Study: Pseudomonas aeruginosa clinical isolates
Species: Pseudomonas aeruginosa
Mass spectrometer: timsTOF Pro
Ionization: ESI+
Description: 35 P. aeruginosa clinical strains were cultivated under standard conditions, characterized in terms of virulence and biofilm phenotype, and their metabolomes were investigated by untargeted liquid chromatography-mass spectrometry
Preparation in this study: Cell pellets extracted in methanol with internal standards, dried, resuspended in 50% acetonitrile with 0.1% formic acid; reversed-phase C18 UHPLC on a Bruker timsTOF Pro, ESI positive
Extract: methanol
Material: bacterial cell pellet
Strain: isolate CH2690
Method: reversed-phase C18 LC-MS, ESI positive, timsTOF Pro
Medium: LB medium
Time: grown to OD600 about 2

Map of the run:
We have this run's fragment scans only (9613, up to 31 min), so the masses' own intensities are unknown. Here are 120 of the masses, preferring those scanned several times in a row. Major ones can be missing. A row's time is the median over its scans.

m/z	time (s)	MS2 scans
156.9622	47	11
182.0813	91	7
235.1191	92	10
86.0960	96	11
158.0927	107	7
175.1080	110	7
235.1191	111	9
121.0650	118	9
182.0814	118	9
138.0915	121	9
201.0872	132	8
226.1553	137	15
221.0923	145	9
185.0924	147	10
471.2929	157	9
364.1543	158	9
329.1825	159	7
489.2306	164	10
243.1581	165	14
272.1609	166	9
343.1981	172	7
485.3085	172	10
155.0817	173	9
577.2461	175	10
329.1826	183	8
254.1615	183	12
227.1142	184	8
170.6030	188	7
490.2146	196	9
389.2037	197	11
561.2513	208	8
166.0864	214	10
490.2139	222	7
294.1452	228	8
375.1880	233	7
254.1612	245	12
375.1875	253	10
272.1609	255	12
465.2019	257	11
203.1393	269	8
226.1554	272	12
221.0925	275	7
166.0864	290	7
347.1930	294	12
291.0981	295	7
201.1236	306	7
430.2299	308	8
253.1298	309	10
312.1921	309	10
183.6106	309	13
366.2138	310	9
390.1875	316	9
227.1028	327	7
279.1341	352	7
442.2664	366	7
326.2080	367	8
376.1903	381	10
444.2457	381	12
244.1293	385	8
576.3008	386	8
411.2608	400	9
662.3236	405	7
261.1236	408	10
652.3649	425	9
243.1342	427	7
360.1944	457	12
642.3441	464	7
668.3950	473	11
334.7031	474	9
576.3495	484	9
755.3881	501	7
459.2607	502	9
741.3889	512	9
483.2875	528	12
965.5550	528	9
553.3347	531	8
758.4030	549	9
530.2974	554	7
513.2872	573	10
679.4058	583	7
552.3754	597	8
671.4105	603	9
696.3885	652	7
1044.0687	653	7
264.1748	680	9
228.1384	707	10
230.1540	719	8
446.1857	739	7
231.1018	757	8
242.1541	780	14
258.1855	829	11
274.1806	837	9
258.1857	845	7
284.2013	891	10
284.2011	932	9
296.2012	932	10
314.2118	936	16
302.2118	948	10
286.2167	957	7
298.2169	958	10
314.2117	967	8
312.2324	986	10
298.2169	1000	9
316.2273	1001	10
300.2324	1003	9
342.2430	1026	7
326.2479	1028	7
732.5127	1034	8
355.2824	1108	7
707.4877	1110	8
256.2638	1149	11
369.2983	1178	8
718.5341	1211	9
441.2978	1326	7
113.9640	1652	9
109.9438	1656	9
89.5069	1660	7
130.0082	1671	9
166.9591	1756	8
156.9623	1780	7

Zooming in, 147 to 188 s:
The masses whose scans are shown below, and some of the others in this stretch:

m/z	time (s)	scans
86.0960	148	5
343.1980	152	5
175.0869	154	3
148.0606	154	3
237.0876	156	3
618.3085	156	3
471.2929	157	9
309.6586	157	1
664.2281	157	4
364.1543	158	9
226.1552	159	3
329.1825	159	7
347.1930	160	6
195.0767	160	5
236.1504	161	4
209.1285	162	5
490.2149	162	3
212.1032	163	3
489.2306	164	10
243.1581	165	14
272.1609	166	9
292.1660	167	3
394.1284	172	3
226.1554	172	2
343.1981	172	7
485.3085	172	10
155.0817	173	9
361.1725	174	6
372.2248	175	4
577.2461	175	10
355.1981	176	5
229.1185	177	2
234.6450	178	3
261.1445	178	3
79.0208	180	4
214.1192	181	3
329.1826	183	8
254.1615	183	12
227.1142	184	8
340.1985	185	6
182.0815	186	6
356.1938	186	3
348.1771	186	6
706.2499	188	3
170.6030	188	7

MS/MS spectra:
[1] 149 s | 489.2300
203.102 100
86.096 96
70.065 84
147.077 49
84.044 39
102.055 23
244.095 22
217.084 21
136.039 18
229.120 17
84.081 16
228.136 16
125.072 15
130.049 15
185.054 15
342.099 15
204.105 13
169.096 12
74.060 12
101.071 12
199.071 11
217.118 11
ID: Best ion formula, uncertain: C19H33N6O9+. Estimated probability 0.72.
Peak formulas, by exact mass:
  229.120: C11H13N6+
  217.118: C9H17N2O4+
  217.084: C9H9N6O+
  203.102: C8H15N2O4+
  199.071: C8H11N2O4+
  147.077: C5H11N2O3+
  136.039: C7H6NO2+
  130.049: C5H8NO3+
  125.072: C6H9N2O+
  102.055: C4H8NO2+
  101.071: C4H9N2O+
  86.096: C5H12N+
  84.081: C5H10N+
  84.044: C4H6NO+
  74.060: C3H8NO+
  70.065: C4H8N+

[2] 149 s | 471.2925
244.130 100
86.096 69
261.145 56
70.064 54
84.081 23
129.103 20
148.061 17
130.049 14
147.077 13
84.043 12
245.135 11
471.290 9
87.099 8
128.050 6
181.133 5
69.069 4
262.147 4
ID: Ion C21H39N6O6+, likely [M+H]+ of C21H38N6O6; structure open. Estimated probability 0.96.
Structure candidates for C21H38N6O6 [M+H]+, most likely first:
  CC(C)C(NC(=O)C(N)CCCCN)C(=O)N1CCCC1C(=O)NC(CCC(N)=O)C(=O)O (in silico) 20%
  none of these 80%
Peak formulas, by exact mass:
  471.290: precursor
  261.145: C11H21N2O5+
  244.130: C10H18N3O4+
  181.133: C10H17N2O+
  147.077: C5H11N2O3+
  130.049: C5H8NO3+
  129.103: C6H13N2O+
  128.050: C9H6N+
  86.096: C5H12N+
  84.081: C5H10N+
  70.064: C4H8N+
  69.069: C5H9+

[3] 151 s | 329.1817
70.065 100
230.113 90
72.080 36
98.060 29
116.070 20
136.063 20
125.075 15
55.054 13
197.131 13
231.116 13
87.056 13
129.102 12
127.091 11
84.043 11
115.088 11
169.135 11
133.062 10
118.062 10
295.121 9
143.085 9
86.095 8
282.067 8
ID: Best ion formula, uncertain: C14H25N4O5+. Estimated probability 0.83.
Structure candidates for C14H24N4O5 [M+H]+, most likely first:
  Val-Asn-Pro, CC(C)C(N)C(=O)NC(CC(N)=O)C(=O)N1CCCC1C(=O)O 14%
  CC(C)C(N)C(=O)N1CCCC1C(=O)NCC(=O)NCC(=O)O 13%
  Val-Pro-Asn, CC(C)C(N)C(=O)N1CCCC1C(=O)NC(CC(N)=O)C(=O)O 10%
  none of these 63%
Peak formulas, by exact mass:
  230.113: C9H16N3O4+ (C5H9NO lost)
  143.085: C11H11+
  136.063: C7H8N2O+•
  129.102: C6H13N2O+
  118.062: C3H8N3O2+
  116.070: C5H10NO2+
  98.060: C5H8NO+
  87.056: C3H7N2O+
  72.080: C4H10N+
  70.065: C4H8N+
  55.054: C4H7+

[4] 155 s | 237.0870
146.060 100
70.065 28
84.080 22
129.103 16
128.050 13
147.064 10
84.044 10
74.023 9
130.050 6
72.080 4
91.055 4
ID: Ion C11H13N2O4+, likely [M+H]+ of C11H12N2O4; structure open. This scan alone may not settle the call. Estimated probability 0.92.
Structure candidates for C11H12N2O4 [M+H]+, most likely first:
  3-(3-hydroxy-2-oxo-2,3-dihydro-1H-indol-3-yl)-alanine, NC(CC1(O)C(=O)Nc2ccccc21)C(=O)O 32%
  O=C(O)C1CC2c3ccccc3N(O)C2(O)N1 8%
  O=C(O)C1CC2(O)c3cccc(O)c3NC2N1 5%
  2-amino-3-[(3S)-3-hydroperoxyindol-3-yl]propanoic acid, NC(CC1(OO)C=Nc2ccccc21)C(=O)O 4%
  2-amino-3-(1-hydroxy-2-oxo-3H-indol-3-yl)propanoic acid, NC(CC1C(=O)N(O)c2ccccc21)C(=O)O 4%
  none of these 47%
Peak formulas, by exact mass:
  146.060: C9H8NO+ (C2H5NO3 lost)
  130.050: C5H8NO3+ (C6H5NO lost)
  128.050: C9H6N+ (C2H7NO4 lost)
  91.055: C7H7+ (C4H6N2O4 lost)
  84.080: C5H10N+ (C6H3NO4 lost)
  84.044: C4H6NO+ (C7H7NO3 lost)
  70.065: C4H8N+ (C7H5NO4 lost)

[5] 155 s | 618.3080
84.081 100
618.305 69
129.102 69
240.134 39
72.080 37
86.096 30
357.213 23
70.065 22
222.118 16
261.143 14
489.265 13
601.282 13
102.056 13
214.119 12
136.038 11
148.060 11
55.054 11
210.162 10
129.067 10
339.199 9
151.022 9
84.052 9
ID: Neutral losses: NH3 to 601.282, C5H7NO3 to 489.265. Low-mass fragments fit 86.096 C5H12N+, 84.081 C5H10N+, 72.080 C4H10N+, 70.065 C4H8N+, 55.054 C4H7+. No formula scored well. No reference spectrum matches.

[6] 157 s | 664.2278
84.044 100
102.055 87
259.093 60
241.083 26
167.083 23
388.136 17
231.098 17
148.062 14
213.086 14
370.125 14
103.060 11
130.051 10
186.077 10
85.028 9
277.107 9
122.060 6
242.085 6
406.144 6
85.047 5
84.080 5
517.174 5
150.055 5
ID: Ion C25H38N5O16+, likely [M+H]+ of C25H37N5O16; structure open. Estimated probability 0.93.
Structure candidates for C25H37N5O16 [M+H]+, most likely first:
  NC(CCC(=O)O)C(=O)NC(CCC(=O)O)C(=O)NC(CCC(=O)O)C(=O)NC(CCC(=O)O)C(=O)NC(CCC(=O)O)C(=O)O (in silico) 12%
  none of these 88%
Peak formulas, by exact mass:
  388.136: C15H22N3O9+
  370.125: C15H20N3O8+
  277.107: C15H17O5+
  259.093: C10H15N2O6+
  241.083: C10H13N2O5+
  231.098: C9H15N2O5+
  213.086: C7H11N5O3+•
  150.055: C8H8NO2+
  148.062: C6H6N5+
  130.051: C5H8NO3+
  122.060: C7H8NO+
  102.055: C4H8NO2+
  85.028: C4H5O2+
  84.080: C5H10N+
  84.044: C4H6NO+

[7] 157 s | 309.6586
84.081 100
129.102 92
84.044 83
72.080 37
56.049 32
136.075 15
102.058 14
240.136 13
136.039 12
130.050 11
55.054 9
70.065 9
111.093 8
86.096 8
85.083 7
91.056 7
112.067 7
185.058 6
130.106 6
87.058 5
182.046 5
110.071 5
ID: Low-mass fragments fit 86.096 C5H12N+, 84.081 C5H10N+, 84.044 C4H6NO+, 72.080 C4H10N+, 70.065 C4H8N+, 56.049 C3H6N+. No formula scored well. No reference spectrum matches.

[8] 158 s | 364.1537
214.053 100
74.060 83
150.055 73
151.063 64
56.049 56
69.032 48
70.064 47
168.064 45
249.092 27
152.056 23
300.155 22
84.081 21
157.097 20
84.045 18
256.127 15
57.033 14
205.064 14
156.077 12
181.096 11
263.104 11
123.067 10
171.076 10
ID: Ion C14H26N3O6S+, likely [M+H]+ of C14H25N3O6S; structure open. Estimated probability 0.81.
Structure candidates for C14H25N3O6S [M+H]+, most likely first:
  CC(O)C(N)C(=O)NC(CCS(C)=O)C(=O)N1CCCC1C(=O)O (in silico) 18%
  none of these 82%
Peak formulas, by exact mass:
  300.155: C13H22N3O5+ (CH4OS lost)
  249.092: C12H15N3OS+•
  214.053: C9H12NO3S+ (C5H14N2O3 lost)
  205.064: C7H13N2O3S+ (C7H13NO3 lost)
  171.076: C7H11N2O3+ (C7H15NO3S lost)
  157.097: C7H13N2O2+
  156.077: C6H10N3O2+
  152.056: C4H10NO5+
  151.063: C8H9NO2+•
  150.055: C8H8NO2+
  84.081: C5H10N+
  84.045: C4H6NO+
  74.060: C3H8NO+
  57.033: C3H5O+
  56.049: C3H6N+

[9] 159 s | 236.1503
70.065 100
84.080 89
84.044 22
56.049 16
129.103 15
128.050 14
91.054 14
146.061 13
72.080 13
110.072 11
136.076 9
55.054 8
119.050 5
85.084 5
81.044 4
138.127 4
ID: Best ion formula, uncertain: C11H18N5O+. This ion alone may not settle the call. Estimated probability 0.87.
Peak formulas, by exact mass:
  146.061: C9H8NO+ (C2H10N4 lost)
  138.127: C9H16N+ (C2H2N4O lost)
  136.076: C8H10NO+ (C3H8N4 lost)
  129.103: C6H13N2O+ (C5H5N3 lost)
  128.050: C9H6N+
  119.050: C8H7O+ (C3H11N5 lost)
  110.072: C5H8N3+ (C6H10N2O lost)
  91.054: C7H7+ (C4H11N5O lost)
  84.080: C5H10N+ (C6H8N4O lost)
  84.044: C4H6NO+ (C7H12N4 lost)
  72.080: C4H10N+ (C7H8N4O lost)
  70.065: C4H8N+ (C7H10N4O lost)
  56.049: C3H6N+ (C8H12N4O lost)
  55.054: C4H7+ (C7H11N5O lost)

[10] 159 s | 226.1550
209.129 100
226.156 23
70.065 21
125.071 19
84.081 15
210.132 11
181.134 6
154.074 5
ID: Ion C11H20N3O2+, likely [M+H]+ of C11H19N3O2; structure open. Estimated probability 0.82.
Peak formulas, by exact mass:
  226.156: precursor
  209.129: C11H17N2O2+ (NH3 lost)
  181.134: C10H17N2O+ (CH3NO lost)
  125.071: C6H9N2O+ (C5H11NO lost)
  84.081: C5H10N+ (C6H10N2O2 lost)
  70.065: C4H8N+ (C7H12N2O2 lost)

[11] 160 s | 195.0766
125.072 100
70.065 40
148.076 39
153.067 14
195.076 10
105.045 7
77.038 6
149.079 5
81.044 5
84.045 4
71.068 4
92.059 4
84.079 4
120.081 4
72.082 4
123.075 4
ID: The ion is C9H11N2O3+. Estimated probability 0.99.
Peak formulas, by exact mass:
  195.076: precursor
  153.067: C7H9N2O2+ (C2H2O lost)
  125.072: C6H9N2O+ (C3H2O2 lost)
  120.081: C8H10N+ (CHNO3 lost)
  105.045: C6H5N2+ (C3H6O3 lost)
  84.045: C4H6NO+ (C5H5NO2 lost)
  81.044: C4H5N2+ (C5H6O3 lost)
  77.038: C6H5+ (C3H6N2O3 lost)
  70.065: C4H8N+ (C5H3NO3 lost)

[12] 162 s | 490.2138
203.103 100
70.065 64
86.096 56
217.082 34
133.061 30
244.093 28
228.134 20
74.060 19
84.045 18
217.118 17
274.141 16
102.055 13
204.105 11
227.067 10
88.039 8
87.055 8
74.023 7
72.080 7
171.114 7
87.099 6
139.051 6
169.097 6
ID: Ion C19H32N5O10+, likely [M+H]+ of C19H31N5O10; structure open. Estimated probability 0.94.
Peak formulas, by exact mass:
  274.141: C11H20N3O5+
  244.093: C9H14N3O5+
  228.134: C10H18N3O3+
  227.067: C9H11N2O5+
  217.118: C9H17N2O4+
  217.082: C8H13N2O5+
  203.103: C8H15N2O4+
  171.114: C8H15N2O2+
  169.097: C8H13N2O2+
  139.051: C6H7N2O2+
  133.061: C4H9N2O3+
  102.055: C4H8NO2+
  88.039: C3H6NO2+
  87.055: C3H7N2O+
  86.096: C5H12N+
  84.045: C4H6NO+
  74.060: C3H8NO+
  74.023: C2H4NO2+
  72.080: C4H10N+
  70.065: C4H8N+

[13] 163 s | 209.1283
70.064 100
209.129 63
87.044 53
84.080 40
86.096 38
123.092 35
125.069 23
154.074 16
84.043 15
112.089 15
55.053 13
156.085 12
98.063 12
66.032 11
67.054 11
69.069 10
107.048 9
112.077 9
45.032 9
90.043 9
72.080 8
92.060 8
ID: Elutes with scan 10, and the two masses fit one molecule, C11H19N3O2, as [M+H]+ there and [M+H-NH3]+ here. That would make the ion C11H17N2O2+.

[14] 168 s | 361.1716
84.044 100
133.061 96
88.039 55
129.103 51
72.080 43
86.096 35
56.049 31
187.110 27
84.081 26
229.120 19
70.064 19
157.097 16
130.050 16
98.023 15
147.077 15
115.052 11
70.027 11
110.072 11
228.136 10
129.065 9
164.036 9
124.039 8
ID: Tentatively Asp-Gln-Val, CC(C)C(NC(=O)C(CCC(N)=O)NC(=O)C(N)CC(=O)O)C(=O)O or a related isomer (C14H24N4O7, [M+H]+). Estimated probability 0.52.
Structure candidates for C14H24N4O7 [M+H]+, most likely first:
  Asp-Gln-Val, CC(C)C(NC(=O)C(CCC(N)=O)NC(=O)C(N)CC(=O)O)C(=O)O 33%
  none of these 67%
Peak formulas, by exact mass:
  157.097: C7H13N2O2+
  147.077: C5H11N2O3+
  133.061: C4H9N2O3+
  130.050: C5H8NO3+
  129.103: C6H13N2O+
  124.039: C6H6NO2+
  110.072: C5H8N3+
  98.023: C4H4NO2+
  88.039: C3H6NO2+
  86.096: C5H12N+
  84.081: C5H10N+
  84.044: C4H6NO+
  72.080: C4H10N+
  56.049: C3H6N+

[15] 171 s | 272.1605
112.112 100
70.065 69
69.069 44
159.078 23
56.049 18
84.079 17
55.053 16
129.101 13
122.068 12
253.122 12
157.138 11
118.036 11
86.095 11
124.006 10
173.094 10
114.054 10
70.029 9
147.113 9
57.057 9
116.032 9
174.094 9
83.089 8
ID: Best ion formula, uncertain: C12H22N3O4+. This scan alone may not settle the call. Estimated probability 0.82.
Structure candidates for C12H21N3O4 [M+H]+, most likely first:
  Val-Pro-Gly, CC(C)C(N)C(=O)N1CCCC1C(=O)NCC(=O)O 11%
  Pro-Val-Gly, CC(C)C(NC(=O)C1CCCN1)C(=O)NCC(=O)O 3%
  none of these 86%
Peak formulas, by exact mass:
  159.078: C9H9N3+•
  147.113: C6H15N2O2+ (C6H7NO2 lost)
  129.101: C6H13N2O+ (C6H9NO3 lost)
  114.054: C5H8NO2+ (C7H14N2O2 lost)
  112.112: C7H14N+ (C5H8N2O4 lost)
  70.065: C4H8N+
  70.029: C3H4NO+
  56.049: C3H6N+
  55.053: C4H7+

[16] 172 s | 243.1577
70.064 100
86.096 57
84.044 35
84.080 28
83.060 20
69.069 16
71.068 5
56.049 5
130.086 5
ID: Low-mass fragments fit 86.096 C5H12N+, 84.080 C5H10N+, 70.064 C4H8N+, 56.049 C3H6N+. No formula scored well. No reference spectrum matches.

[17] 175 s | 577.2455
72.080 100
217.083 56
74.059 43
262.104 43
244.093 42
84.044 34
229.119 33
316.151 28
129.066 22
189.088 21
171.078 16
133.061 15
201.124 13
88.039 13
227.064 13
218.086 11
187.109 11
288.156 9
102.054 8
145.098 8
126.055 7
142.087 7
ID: Ion C22H37N6O12+, likely [M+H]+ of C22H36N6O12; structure open. Estimated probability 0.89.
Structure candidates for C22H36N6O12 [M+H]+, most likely first:
  CC(C)C(NC(=O)C(CC(=O)O)NC(=O)C(N)C(C)O)C(=O)NC(CCC(=O)O)C(=O)NC(CC(N)=O)C(=O)O (in silico) 10%
  none of these 90%
Peak formulas, by exact mass:
  316.151: C13H22N3O6+
  288.156: C12H22N3O5+
  262.104: C9H16N3O6+
  244.093: C9H14N3O5+
  201.124: C9H17N2O3+
  187.109: C8H15N2O3+
  145.098: C6H13N2O2+
  142.087: C7H12NO2+
  133.061: C4H9N2O3+
  129.066: C5H9N2O2+
  126.055: C6H8NO2+
  102.054: C4H8NO2+
  88.039: C3H6NO2+
  84.044: C4H6NO+
  74.059: C3H8NO+
  72.080: C4H10N+

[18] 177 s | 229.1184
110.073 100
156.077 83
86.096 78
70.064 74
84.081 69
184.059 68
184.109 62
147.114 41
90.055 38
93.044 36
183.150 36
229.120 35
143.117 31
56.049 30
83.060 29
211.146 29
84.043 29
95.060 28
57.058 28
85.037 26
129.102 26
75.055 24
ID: The ion is C10H17N2O4+. This scan alone may not settle the call.

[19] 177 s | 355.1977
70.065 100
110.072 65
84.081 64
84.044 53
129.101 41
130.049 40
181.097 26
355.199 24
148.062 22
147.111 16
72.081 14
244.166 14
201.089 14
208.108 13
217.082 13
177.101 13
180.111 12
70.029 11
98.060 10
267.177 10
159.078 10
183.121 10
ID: Tentatively PyroGlu-Pro-Lys, NCCCCC(NC(=O)C1CCCN1C(=O)C1CCC(=O)N1)C(=O)O or a related isomer (C16H26N4O5, [M+H]+). Estimated probability 0.58.
Structure candidates for C16H26N4O5 [M+H]+, most likely first:
  PyroGlu-Pro-Lys, NCCCCC(NC(=O)C1CCCN1C(=O)C1CCC(=O)N1)C(=O)O 21%
  none of these 79%
Peak formulas, by exact mass:
  355.199: precursor
  244.166: C11H22N3O3+ (C5H5NO2 lost)
  217.082: C8H13N2O5+ (C8H14N2 lost)
  208.108: C10H14N3O2+ (C6H13NO3 lost)
  181.097: C9H13N2O2+ (C7H14N2O3 lost)
  148.062: C8H8N2O+•
  110.072: C5H8N3+
  98.060: C5H8NO+
  84.081: C5H10N+
  84.044: C4H6NO+
  72.081: C4H10N+
  70.065: C4H8N+
  70.029: C3H4NO+

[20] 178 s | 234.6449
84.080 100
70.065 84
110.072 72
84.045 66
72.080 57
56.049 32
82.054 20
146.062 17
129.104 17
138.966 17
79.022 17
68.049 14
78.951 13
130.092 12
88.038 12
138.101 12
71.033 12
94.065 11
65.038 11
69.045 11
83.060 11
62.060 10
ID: No formula scored well. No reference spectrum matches.

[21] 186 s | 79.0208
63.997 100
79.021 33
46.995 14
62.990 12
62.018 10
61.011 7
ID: [M+H]+ of C2H6OS, probably Dimethyl sulfoxide, C[S+](C)[O-]. Estimated probability 0.78.
Structure candidates for C2H6OS [M+H]+, most likely first:
  Dimethyl sulfoxide, C[S+](C)[O-] 78%
  none of these 22%
Peak formulas, by exact mass:
  79.021: precursor
  62.990: CH3OS+ (CH4 lost)
  61.011: C2H5S+ (H2O lost)
  46.995: CH3S+ (CH4O lost)

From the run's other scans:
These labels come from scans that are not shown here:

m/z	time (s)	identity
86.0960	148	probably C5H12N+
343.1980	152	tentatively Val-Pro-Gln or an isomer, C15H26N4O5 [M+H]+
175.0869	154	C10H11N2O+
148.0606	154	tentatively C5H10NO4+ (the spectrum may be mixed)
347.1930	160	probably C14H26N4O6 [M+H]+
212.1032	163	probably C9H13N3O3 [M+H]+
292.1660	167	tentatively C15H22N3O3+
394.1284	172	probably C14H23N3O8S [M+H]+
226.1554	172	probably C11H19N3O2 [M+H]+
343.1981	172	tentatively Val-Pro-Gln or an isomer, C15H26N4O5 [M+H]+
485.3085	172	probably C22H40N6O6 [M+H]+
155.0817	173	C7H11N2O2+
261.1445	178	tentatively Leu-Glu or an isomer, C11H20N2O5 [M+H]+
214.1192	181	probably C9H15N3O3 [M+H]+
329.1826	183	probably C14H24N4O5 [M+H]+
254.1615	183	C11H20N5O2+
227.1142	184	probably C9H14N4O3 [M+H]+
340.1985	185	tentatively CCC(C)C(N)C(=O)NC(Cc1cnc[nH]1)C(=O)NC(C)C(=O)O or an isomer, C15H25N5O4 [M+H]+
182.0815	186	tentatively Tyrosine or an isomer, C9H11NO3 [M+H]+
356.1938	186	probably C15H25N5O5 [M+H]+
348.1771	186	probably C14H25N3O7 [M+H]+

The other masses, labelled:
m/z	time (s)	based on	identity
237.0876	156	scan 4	probably C11H12N2O4 [M+H]+
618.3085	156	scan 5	unknown
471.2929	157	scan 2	probably C21H38N6O6 [M+H]+
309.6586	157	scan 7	unknown
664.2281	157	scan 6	probably C25H37N5O16 [M+H]+
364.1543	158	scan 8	probably C14H25N3O6S [M+H]+
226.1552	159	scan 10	probably C11H19N3O2 [M+H]+
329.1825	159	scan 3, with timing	probably [M+H-H2O]+ of the molecule that gives 347.1930 (C14H26N4O6)
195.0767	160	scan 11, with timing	probably [M+H-NH3]+ of the molecule that gives 212.1032 (C9H13N3O3)
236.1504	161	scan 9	tentatively C11H18N5O+
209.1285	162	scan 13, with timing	probably [M+H-NH3]+ of the molecule that gives 226.1552 (C11H19N3O2)
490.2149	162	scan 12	probably C19H31N5O10 [M+H]+
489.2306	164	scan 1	tentatively C19H33N6O9+
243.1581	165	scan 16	unknown
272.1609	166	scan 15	tentatively C12H22N3O4+
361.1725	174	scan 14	tentatively Asp-Gln-Val or an isomer, C14H24N4O7 [M+H]+
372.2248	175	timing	probably [M+NH4]+ of the molecule that gives 355.1981 (tentatively PyroGlu-Pro-Lys or an isomer)
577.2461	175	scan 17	probably C22H36N6O12 [M+H]+
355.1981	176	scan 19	tentatively PyroGlu-Pro-Lys or an isomer, C16H26N4O5 [M+H]+
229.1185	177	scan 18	probably C10H17N2O4+
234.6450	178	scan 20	unknown
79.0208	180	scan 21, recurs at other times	likely Dimethyl sulfoxide, C2H6OS [M+H]+, usually a lab contaminant (perhaps background, or a peak's tail)
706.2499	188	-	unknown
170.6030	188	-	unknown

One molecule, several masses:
- At 159 s, 2 masses probably come from one molecule, C11H19N3O2: 226.1552 [M+H]+ and 209.1285 [M+H-NH3]+.
- At 160 s, 2 masses probably come from one molecule, C14H26N4O6: 347.1930 [M+H]+ and 329.1825 [M+H-H2O]+.
- At 163 s, 2 masses probably come from one molecule, C9H13N3O3: 212.1032 [M+H]+ and 195.0767 [M+H-NH3]+.
- At 176 s, 2 masses probably come from one molecule, tentatively PyroGlu-Pro-Lys or an isomer (C16H26N4O5): 355.1981 [M+H]+ and 372.2248 [M+NH4]+.